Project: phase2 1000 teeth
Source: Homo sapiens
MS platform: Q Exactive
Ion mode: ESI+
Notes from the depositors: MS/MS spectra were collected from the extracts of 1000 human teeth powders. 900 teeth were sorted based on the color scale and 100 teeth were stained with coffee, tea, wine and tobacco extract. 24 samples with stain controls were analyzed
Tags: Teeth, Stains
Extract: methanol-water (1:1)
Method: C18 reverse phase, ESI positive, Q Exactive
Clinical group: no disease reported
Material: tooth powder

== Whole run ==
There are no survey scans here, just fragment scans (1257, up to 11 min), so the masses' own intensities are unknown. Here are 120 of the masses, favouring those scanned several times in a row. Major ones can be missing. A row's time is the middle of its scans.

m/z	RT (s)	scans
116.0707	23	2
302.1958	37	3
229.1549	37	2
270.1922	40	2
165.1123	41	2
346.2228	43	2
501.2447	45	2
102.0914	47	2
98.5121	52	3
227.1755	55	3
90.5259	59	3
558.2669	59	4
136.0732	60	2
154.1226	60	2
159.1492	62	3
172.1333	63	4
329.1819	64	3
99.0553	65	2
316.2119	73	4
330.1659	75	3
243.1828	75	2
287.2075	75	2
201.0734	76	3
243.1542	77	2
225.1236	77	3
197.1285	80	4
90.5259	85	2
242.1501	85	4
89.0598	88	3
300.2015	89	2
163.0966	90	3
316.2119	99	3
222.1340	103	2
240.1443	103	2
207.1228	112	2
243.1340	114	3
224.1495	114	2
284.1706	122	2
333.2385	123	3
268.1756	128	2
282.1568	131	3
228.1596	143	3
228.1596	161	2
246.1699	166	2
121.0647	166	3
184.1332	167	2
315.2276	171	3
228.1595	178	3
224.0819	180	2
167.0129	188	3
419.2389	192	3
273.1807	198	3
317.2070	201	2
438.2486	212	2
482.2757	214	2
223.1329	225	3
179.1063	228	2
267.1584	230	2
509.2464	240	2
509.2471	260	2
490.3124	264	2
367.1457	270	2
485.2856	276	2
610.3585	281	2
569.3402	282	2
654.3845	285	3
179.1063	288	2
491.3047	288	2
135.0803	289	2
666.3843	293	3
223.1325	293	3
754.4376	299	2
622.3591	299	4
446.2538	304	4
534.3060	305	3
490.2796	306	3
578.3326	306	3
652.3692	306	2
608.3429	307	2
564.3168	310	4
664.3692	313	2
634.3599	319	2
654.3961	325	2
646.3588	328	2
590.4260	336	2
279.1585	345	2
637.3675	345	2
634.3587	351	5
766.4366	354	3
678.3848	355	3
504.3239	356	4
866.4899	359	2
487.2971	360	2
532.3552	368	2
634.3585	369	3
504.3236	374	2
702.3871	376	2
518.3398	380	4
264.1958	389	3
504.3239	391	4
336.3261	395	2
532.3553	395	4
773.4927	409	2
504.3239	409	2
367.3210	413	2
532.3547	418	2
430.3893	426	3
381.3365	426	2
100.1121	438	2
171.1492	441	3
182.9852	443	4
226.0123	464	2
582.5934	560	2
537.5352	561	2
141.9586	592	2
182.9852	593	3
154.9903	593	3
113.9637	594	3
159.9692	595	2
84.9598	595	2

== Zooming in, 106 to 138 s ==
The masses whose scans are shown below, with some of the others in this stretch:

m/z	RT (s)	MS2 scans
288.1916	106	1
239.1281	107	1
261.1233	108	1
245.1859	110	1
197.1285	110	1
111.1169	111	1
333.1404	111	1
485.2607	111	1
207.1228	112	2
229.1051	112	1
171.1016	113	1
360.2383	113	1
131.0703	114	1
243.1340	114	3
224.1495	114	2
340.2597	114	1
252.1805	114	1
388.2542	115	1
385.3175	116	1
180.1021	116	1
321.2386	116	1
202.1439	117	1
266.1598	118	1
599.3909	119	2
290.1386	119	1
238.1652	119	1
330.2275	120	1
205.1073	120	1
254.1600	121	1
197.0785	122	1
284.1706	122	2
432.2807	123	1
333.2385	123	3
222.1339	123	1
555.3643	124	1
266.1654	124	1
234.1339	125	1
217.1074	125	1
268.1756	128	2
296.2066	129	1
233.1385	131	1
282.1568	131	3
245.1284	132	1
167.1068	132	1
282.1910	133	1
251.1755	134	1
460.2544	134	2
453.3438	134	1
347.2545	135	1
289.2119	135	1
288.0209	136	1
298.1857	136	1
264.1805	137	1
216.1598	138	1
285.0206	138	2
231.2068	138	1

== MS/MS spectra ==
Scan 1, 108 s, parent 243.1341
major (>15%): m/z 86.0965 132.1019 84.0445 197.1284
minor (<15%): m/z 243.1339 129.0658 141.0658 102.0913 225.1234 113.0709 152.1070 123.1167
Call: The ion is C11H19N2O4+. Confidence 1.00. Likely class: Carboxylic acids and derivatives.
Assigned peaks: 243.1339 = precursor; 197.1284 = C10H17N2O2+ (loss of CH2O2); 141.0658 = C6H9N2O2+; 132.1019 = C6H14NO2+; 129.0658 = C5H9N2O2+; 86.0965 = C5H12N+; 84.0445 = C4H6NO+

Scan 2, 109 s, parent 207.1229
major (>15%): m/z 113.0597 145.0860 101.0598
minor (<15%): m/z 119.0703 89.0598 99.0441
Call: Likely formula C9H18O5 ([M+H]+, ion C9H19O5+). Confidence 0.92.
Assigned peaks: 145.0860 = C7H13O3+ (loss of C2H6O2); 119.0703 = C5H11O3+ (loss of C4H8O2); 113.0597 = C6H9O2+; 101.0598 = C5H9O2+; 89.0598 = C4H9O2+

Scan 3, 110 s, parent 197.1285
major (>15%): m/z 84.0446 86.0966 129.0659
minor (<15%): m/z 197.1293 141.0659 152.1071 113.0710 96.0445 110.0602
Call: The ion is C10H17N2O2+. Confidence 0.93. Likely class: Carboxylic acids and derivatives.
Assigned peaks: 197.1293 = precursor; 152.1071 = C9H14NO+ (loss of CH3NO); 141.0659 = C6H9N2O2+ (loss of C4H8); 129.0659 = C5H9N2O2+ (loss of C5H8); 113.0710 = C5H9N2O+ (loss of C5H8O); 96.0445 = C5H6NO+; 86.0966 = C5H12N+; 84.0446 = C4H6NO+
Possible structures (probability): N-(2-hydroxy-3-methylbutyl)-5-oxopyrrolidine-2-carboxamide, CC(C)C(O)CNC(=O)C1CCC(=O)N1 as [M+H-H2O]+: 0.06; Fasoracetam, O=C1CCC(C(=O)N2CCCCC2)N1 as [M+H]+: 0.06; N-(3-hydroxypentyl)-5-oxopyrrolidine-2-carboxamide, CCC(O)CCNC(=O)C1CCC(=O)N1 as [M+H-H2O]+: 0.03; other: 0.85

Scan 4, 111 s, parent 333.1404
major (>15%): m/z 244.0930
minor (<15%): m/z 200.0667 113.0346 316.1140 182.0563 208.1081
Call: The ion is C12H21N4O7+. Confidence 0.95.
Assigned peaks: 316.1140 = C12H18N3O7+ (loss of NH3); 244.0930 = C9H14N3O5+ (loss of C3H7NO2); 200.0667 = C7H10N3O4+; 182.0563 = C7H8N3O3+; 113.0346 = C4H5N2O2+

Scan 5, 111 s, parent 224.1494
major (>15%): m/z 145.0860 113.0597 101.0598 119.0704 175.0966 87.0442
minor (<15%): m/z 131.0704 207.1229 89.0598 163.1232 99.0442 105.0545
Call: Comes out with scan 2, and together they fit one molecule, C9H18O5, as [M+H]+ there and [M+NH4]+ here. The ion is then C9H22NO5+.
Assigned peaks: 207.1229 = C9H19O5+ (loss of NH3); 175.0966 = C8H15O4+; 145.0860 = C7H13O3+; 131.0704 = C6H11O3+; 119.0704 = C5H11O3+; 113.0597 = C6H9O2+; 101.0598 = C5H9O2+; 89.0598 = C4H9O2+; 87.0442 = C4H7O2+

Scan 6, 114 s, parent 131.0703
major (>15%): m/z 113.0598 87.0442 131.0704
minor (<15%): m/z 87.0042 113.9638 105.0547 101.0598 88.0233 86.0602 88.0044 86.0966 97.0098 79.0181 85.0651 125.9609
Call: The ion is C6H11O3+. Confidence 0.98.
Assigned peaks: 131.0704 = precursor; 113.0598 = C6H9O2+ (loss of H2O); 105.0547 = C4H9O3+ (loss of C2H2); 101.0598 = C5H9O2+ (loss of CH2O); 87.0442 = C4H7O2+ (loss of C2H4O)

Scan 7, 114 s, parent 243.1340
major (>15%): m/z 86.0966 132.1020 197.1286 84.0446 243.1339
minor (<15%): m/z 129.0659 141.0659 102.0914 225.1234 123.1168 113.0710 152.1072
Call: The ion is C11H19N2O4+. Confidence 1.00. Likely class: Carboxylic acids and derivatives.
Assigned peaks: 243.1339 = precursor; 197.1286 = C10H17N2O2+ (loss of CH2O2); 141.0659 = C6H9N2O2+; 132.1020 = C6H14NO2+; 129.0659 = C5H9N2O2+; 102.0914 = C5H12NO+; 86.0966 = C5H12N+; 84.0446 = C4H6NO+

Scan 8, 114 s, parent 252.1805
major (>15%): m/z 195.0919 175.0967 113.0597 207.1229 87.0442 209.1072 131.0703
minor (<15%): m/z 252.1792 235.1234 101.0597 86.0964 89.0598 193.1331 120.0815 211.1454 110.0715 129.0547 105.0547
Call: Best ion formula, uncertain: C11H26NO5+. This ion alone may not settle the call. Confidence 0.80.
Assigned peaks: 252.1792 = precursor; 207.1229 = C9H19O5+ (loss of C2H7N); 175.0967 = C8H15O4+; 131.0703 = C6H11O3+; 113.0597 = C6H9O2+; 101.0597 = C5H9O2+; 89.0598 = C4H9O2+; 87.0442 = C4H7O2+; 86.0964 = C5H12N+

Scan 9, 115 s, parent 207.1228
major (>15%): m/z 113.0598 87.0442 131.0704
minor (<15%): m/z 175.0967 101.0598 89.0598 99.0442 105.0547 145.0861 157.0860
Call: The ion is C9H19O5+. Confidence 0.99.
Assigned peaks: 175.0967 = C8H15O4+ (loss of CH4O); 131.0704 = C6H11O3+ (loss of C3H8O2); 113.0598 = C6H9O2+; 101.0598 = C5H9O2+; 89.0598 = C4H9O2+; 87.0442 = C4H7O2+

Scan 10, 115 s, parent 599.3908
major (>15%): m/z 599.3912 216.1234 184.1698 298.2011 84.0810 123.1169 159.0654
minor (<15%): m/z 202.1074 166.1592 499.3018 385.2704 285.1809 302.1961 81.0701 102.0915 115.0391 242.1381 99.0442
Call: Best ion formula, uncertain: C31H55N2O9+. Confidence 0.67.
Assigned peaks: 599.3912 = precursor; 499.3018 = C25H43N2O8+; 385.2704 = C20H37N2O5+; 302.1961 = C15H28NO5+; 298.2011 = C16H28NO4+; 285.1809 = C14H25N2O4+; 242.1381 = C12H20NO4+; 216.1234 = C10H18NO4+; 202.1074 = C9H16NO4+; 184.1698 = C11H22NO+; 166.1592 = C11H20N+; 159.0654 = C7H11O4+; 123.1169 = C9H15+; 115.0391 = C5H7O3+; 102.0915 = C5H12NO+; 99.0442 = C5H7O2+; 84.0810 = C5H10N+; 81.0701 = C6H9+

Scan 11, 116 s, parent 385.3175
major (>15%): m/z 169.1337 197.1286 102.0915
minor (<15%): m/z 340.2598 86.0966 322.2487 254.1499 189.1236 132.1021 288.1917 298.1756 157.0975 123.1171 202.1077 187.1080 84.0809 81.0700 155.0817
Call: Losses from the precursor: C2H7N to 340.2598. By mass alone: 169.1337 C9H17N2O+, 132.1021 C6H14NO2+, 102.0915 C5H12NO+, 86.0966 C5H12N+. Ranked ion formulas (unconfirmed): C20H41N4O3+ 0.21.

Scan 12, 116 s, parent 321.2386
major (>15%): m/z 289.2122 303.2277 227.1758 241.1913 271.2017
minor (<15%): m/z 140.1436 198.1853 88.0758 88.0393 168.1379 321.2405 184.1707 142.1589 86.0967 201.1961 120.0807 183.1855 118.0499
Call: Likely formula C15H32N2O5 ([M+H]+, ion C15H33N2O5+). Confidence 0.80.
Assigned peaks: 321.2405 = precursor; 303.2277 = C15H31N2O4+ (loss of H2O); 289.2122 = C14H29N2O4+ (loss of CH4O); 271.2017 = C14H27N2O3+; 241.1913 = C13H25N2O2+; 227.1758 = C12H23N2O2+; 198.1853 = C12H24NO+; 140.1436 = C9H18N+; 88.0758 = C4H10NO+

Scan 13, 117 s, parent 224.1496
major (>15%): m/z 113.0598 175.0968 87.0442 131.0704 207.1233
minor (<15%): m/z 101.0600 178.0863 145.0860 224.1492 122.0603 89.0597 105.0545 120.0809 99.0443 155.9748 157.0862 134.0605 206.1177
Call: Comes out with scan 2, and the two masses fit one molecule, C9H18O5, as [M+H]+ there and [M+NH4]+ here. That would make the ion C9H22NO5+.
Assigned peaks: 224.1492 = precursor; 207.1233 = C9H19O5+ (loss of NH3); 175.0968 = C8H15O4+; 145.0860 = C7H13O3+; 131.0704 = C6H11O3+; 113.0598 = C6H9O2+; 105.0545 = C4H9O3+; 101.0600 = C5H9O2+; 89.0597 = C4H9O2+; 87.0442 = C4H7O2+

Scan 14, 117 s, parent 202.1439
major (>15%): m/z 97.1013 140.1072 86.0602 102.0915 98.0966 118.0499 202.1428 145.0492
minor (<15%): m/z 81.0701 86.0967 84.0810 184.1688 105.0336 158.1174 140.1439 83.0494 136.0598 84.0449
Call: [M+H]+ of C10H19NO3; best candidate, uncertain: CCC=CCCCNC(CO)C(=O)O. Confidence 0.68.
Assigned peaks: 202.1428 = precursor; 140.1072 = C8H14NO+ (loss of C2H6O2); 118.0499 = C4H8NO3+ (loss of C6H12); 102.0915 = C5H12NO+; 98.0966 = C6H12N+; 97.1013 = C7H13+; 86.0602 = C4H8NO+; 81.0701 = C6H9+
Possible structures for C10H19NO3 [M+H]+ (probability): CCC=CCCCNC(CO)C(=O)O: 0.68; other: 0.32

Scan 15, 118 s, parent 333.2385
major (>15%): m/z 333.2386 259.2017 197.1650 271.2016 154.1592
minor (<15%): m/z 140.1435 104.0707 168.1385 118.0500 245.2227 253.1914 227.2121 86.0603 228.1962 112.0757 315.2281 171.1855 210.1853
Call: Likely formula C16H32N2O5 ([M+H]+, ion C16H33N2O5+). Confidence 0.94. Likely class: Carboxylic acids and derivatives.
Assigned peaks: 333.2386 = precursor; 271.2016 = C14H27N2O3+ (loss of C2H6O2); 259.2017 = C13H27N2O3+ (loss of C3H6O2); 253.1914 = C14H25N2O2+; 245.2227 = C13H29N2O2+ (loss of C3H4O3); 227.2121 = C13H27N2O+; 197.1650 = C11H21N2O+; 168.1385 = C10H18NO+; 154.1592 = C10H20N+; 140.1435 = C9H18N+; 118.0500 = C4H8NO3+; 104.0707 = C4H10NO2+

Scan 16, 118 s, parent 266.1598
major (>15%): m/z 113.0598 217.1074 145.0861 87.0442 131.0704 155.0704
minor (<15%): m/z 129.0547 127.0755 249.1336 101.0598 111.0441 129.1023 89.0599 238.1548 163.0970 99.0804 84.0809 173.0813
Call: Best ion formula, uncertain: C11H24NO6+. Confidence 0.83.
Assigned peaks: 249.1336 = C11H21O6+ (loss of NH3); 217.1074 = C10H17O5+; 155.0704 = C8H11O3+; 145.0861 = C7H13O3+; 131.0704 = C6H11O3+; 129.0547 = C6H9O3+; 127.0755 = C7H11O2+; 113.0598 = C6H9O2+; 111.0441 = C6H7O2+; 101.0598 = C5H9O2+; 87.0442 = C4H7O2+
Possible structures for C11H20O6 [M+NH4]+ (probability): ascr#9, CC(CCC(=O)O)OC1OC(C)C(O)CC1O: 0.17; other: 0.83

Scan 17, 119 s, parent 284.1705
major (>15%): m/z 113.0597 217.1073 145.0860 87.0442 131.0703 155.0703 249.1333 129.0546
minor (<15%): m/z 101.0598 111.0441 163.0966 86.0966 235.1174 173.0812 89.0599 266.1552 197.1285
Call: Likely formula C11H22O7 ([M+NH4]+, ion C11H26NO7+). This scan alone may not settle the call. Confidence 0.76.
Assigned peaks: 249.1333 = C11H21O6+ (loss of H2O + NH3); 217.1073 = C10H17O5+; 163.0966 = C7H15O4+; 155.0703 = C8H11O3+; 145.0860 = C7H13O3+; 131.0703 = C6H11O3+; 129.0546 = C6H9O3+; 113.0597 = C6H9O2+; 111.0441 = C6H7O2+; 101.0598 = C5H9O2+; 87.0442 = C4H7O2+

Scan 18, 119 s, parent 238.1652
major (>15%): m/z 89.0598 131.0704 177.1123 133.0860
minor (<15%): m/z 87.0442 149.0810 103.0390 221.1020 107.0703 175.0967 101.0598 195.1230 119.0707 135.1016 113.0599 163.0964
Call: The ion is C10H24NO5+. Confidence 1.00.
Assigned peaks: 177.1123 = C8H17O4+ (loss of C2H7NO); 149.0810 = C6H13O4+ (loss of C4H11NO); 133.0860 = C6H13O3+; 103.0390 = C4H7O3+; 89.0598 = C4H9O2+; 87.0442 = C4H7O2+
Possible structures (probability): 15-Crown-5, C1COCCOCCOCCOCCO1 as [M+NH4]+: 0.24; 2-[2-[2-[2-(2-aminoethoxy)ethoxy]ethoxy]ethoxy]ethanol, NCCOCCOCCOCCOCCO as [M+H]+: 0.15; 2-[2-[2-(2-ethenoxyethoxy)ethoxy]ethoxy]ethanol, C=COCCOCCOCCOCCO as [M+NH4]+: 0.13; 2-methyl-1,3,6,9,12-pentaoxacyclotetradecane, CC1OCCOCCOCCOCCO1 as [M+NH4]+: 0.06; other: 0.42

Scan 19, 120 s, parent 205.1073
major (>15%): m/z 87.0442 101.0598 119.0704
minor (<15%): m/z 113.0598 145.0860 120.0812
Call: The ion is C9H17O5+. Confidence 1.00.
Assigned peaks: 145.0860 = C7H13O3+ (loss of C2H4O2); 119.0704 = C5H11O3+ (loss of C4H6O2); 113.0598 = C6H9O2+ (loss of C3H8O3); 101.0598 = C5H9O2+; 87.0442 = C4H7O2+

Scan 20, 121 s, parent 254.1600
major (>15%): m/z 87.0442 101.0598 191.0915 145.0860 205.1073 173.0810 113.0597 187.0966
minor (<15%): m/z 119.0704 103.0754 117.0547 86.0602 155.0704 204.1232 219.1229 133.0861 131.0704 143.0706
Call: Best ion formula, uncertain: C10H24NO6+. Confidence 0.63.
Assigned peaks: 205.1073 = C9H17O5+; 204.1232 = C9H18NO4+; 191.0915 = C8H15O5+; 187.0966 = C9H15O4+; 173.0810 = C8H13O4+; 155.0704 = C8H11O3+; 145.0860 = C7H13O3+; 119.0704 = C5H11O3+; 117.0547 = C5H9O3+; 113.0597 = C6H9O2+; 103.0754 = C5H11O2+; 101.0598 = C5H9O2+; 87.0442 = C4H7O2+; 86.0602 = C4H8NO+
Possible structures for C10H20O6 [M+NH4]+ (probability): 2,3,4,6-tetra-o-methyl-galactose, COCC(O)C(OC)C(OC)C(C=O)OC: 0.17; COC1(C)OC(CO)C(CO)OC1(C)OC: 0.09; 2,4,5-trimethoxy-6-(methoxymethyl)oxan-3-ol, COCC1OC(OC)C(O)C(OC)C1OC: 0.08; other: 0.66

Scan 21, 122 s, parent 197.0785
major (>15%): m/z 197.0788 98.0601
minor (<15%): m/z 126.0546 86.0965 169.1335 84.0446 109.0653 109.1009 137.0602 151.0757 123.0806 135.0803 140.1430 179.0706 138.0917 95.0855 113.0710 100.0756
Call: Unknown.

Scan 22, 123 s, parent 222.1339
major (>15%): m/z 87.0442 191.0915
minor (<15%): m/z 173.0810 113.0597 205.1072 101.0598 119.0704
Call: The ion is C9H20NO5+. Confidence 1.00.
Assigned peaks: 205.1072 = C9H17O5+ (loss of NH3); 191.0915 = C8H15O5+ (loss of CH5N); 173.0810 = C8H13O4+; 113.0597 = C6H9O2+; 87.0442 = C4H7O2+

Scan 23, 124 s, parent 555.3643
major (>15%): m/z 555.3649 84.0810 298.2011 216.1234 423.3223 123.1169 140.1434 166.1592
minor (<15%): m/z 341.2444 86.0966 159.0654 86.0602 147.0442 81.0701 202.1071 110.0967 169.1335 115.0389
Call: Best ion formula, uncertain: C29H51N2O8+. Confidence 0.55.
Assigned peaks: 555.3649 = precursor; 423.3223 = C24H43N2O4+; 341.2444 = C18H33N2O4+; 298.2011 = C16H28NO4+; 216.1234 = C10H18NO4+; 202.1071 = C9H16NO4+; 169.1335 = C9H17N2O+; 166.1592 = C11H20N+; 159.0654 = C7H11O4+; 147.0442 = C9H7O2+; 140.1434 = C9H18N+; 123.1169 = C9H15+; 115.0389 = C5H7O3+; 110.0967 = C7H12N+; 86.0966 = C5H12N+; 86.0602 = C4H8NO+; 84.0810 = C5H10N+; 81.0701 = C6H9+

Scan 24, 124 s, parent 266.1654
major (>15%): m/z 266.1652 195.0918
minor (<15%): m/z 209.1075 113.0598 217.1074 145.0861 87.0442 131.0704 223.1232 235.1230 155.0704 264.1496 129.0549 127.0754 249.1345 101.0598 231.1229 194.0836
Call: Ranked ion formulas (unconfirmed): C17H20N3+ 0.57. If right, neutral C17H19N3, [M+H]+. If C17H20N3+: fragments: 209.1075 C14H13N2+, 195.0918 C13H11N2+. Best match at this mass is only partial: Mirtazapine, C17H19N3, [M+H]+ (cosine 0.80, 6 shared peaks).

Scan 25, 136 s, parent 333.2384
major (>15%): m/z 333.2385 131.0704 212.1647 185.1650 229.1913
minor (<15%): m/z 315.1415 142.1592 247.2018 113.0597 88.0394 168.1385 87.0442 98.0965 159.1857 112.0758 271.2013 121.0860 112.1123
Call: Likely formula C16H32N2O5 ([M+H]+, ion C16H33N2O5+). Confidence 0.92. Likely class: Carboxylic acids and derivatives.
Assigned peaks: 333.2385 = precursor; 247.2018 = C12H27N2O3+ (loss of C4H6O2); 229.1913 = C12H25N2O2+; 212.1647 = C12H22NO2+; 185.1650 = C10H21N2O+; 168.1385 = C10H18NO+; 142.1592 = C9H20N+; 131.0704 = C6H11O3+; 113.0597 = C6H9O2+; 88.0394 = C3H6NO2+; 87.0442 = C4H7O2+

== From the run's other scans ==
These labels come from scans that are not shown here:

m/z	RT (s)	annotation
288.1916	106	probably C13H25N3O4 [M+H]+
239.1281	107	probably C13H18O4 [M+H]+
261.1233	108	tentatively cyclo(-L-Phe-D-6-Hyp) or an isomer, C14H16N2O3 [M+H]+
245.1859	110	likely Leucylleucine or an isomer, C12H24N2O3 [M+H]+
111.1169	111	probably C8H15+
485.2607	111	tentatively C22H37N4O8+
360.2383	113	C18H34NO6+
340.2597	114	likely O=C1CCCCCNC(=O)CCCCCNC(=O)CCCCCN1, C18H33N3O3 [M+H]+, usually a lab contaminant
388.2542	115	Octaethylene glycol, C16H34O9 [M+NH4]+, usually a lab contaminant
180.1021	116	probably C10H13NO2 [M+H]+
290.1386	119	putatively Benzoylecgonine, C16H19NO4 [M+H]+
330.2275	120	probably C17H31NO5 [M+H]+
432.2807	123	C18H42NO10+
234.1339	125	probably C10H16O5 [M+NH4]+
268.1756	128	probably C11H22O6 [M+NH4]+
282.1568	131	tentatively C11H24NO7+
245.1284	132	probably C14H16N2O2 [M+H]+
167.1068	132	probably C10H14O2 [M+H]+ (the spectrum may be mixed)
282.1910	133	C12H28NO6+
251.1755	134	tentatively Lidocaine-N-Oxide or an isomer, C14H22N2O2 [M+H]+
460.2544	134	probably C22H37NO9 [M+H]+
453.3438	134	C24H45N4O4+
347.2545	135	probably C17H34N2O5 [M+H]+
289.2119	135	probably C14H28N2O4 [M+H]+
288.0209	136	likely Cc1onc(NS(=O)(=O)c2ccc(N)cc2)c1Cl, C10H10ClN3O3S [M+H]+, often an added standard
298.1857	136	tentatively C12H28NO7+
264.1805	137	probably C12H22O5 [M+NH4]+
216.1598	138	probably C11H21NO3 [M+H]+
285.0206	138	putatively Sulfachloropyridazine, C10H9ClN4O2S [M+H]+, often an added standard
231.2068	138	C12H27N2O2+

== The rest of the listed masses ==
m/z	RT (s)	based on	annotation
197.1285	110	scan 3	C10H17N2O2+
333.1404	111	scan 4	C12H21N4O7+
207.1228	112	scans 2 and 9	probably C9H18O5 [M+H]+
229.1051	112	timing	probably [M+Na]+ of the molecule that gives 207.1228 (C9H18O5)
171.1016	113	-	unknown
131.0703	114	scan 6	C6H11O3+
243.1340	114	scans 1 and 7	C11H19N2O4+
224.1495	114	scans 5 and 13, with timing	probably [M+NH4]+ of the molecule that gives 207.1228 (C9H18O5)
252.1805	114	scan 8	tentatively C11H26NO5+
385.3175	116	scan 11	unknown
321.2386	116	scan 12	probably C15H32N2O5 [M+H]+
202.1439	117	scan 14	tentatively CCC=CCCCNC(CO)C(=O)O, C10H19NO3 [M+H]+
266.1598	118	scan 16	tentatively C11H24NO6+
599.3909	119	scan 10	tentatively C31H55N2O9+
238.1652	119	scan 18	C10H24NO5+
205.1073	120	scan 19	C9H17O5+
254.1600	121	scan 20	tentatively C10H24NO6+
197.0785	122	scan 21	unknown
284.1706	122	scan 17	probably C11H22O7 [M+NH4]+
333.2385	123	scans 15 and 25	probably C16H32N2O5 [M+H]+
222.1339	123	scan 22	C9H20NO5+
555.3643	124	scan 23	tentatively C29H51N2O8+
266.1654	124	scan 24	unknown
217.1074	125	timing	probably [M+H]+ of the molecule that gives 234.1339 (C10H16O5)
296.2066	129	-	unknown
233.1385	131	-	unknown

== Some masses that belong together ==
- At 112 s, 3 masses probably come from one molecule, C9H18O5: 207.1228 [M+H]+, 229.1051 [M+Na]+ and 224.1495 [M+NH4]+.
- At 125 s, 2 masses probably come from one molecule, C10H16O5: 234.1339 [M+NH4]+ and 217.1074 [M+H]+.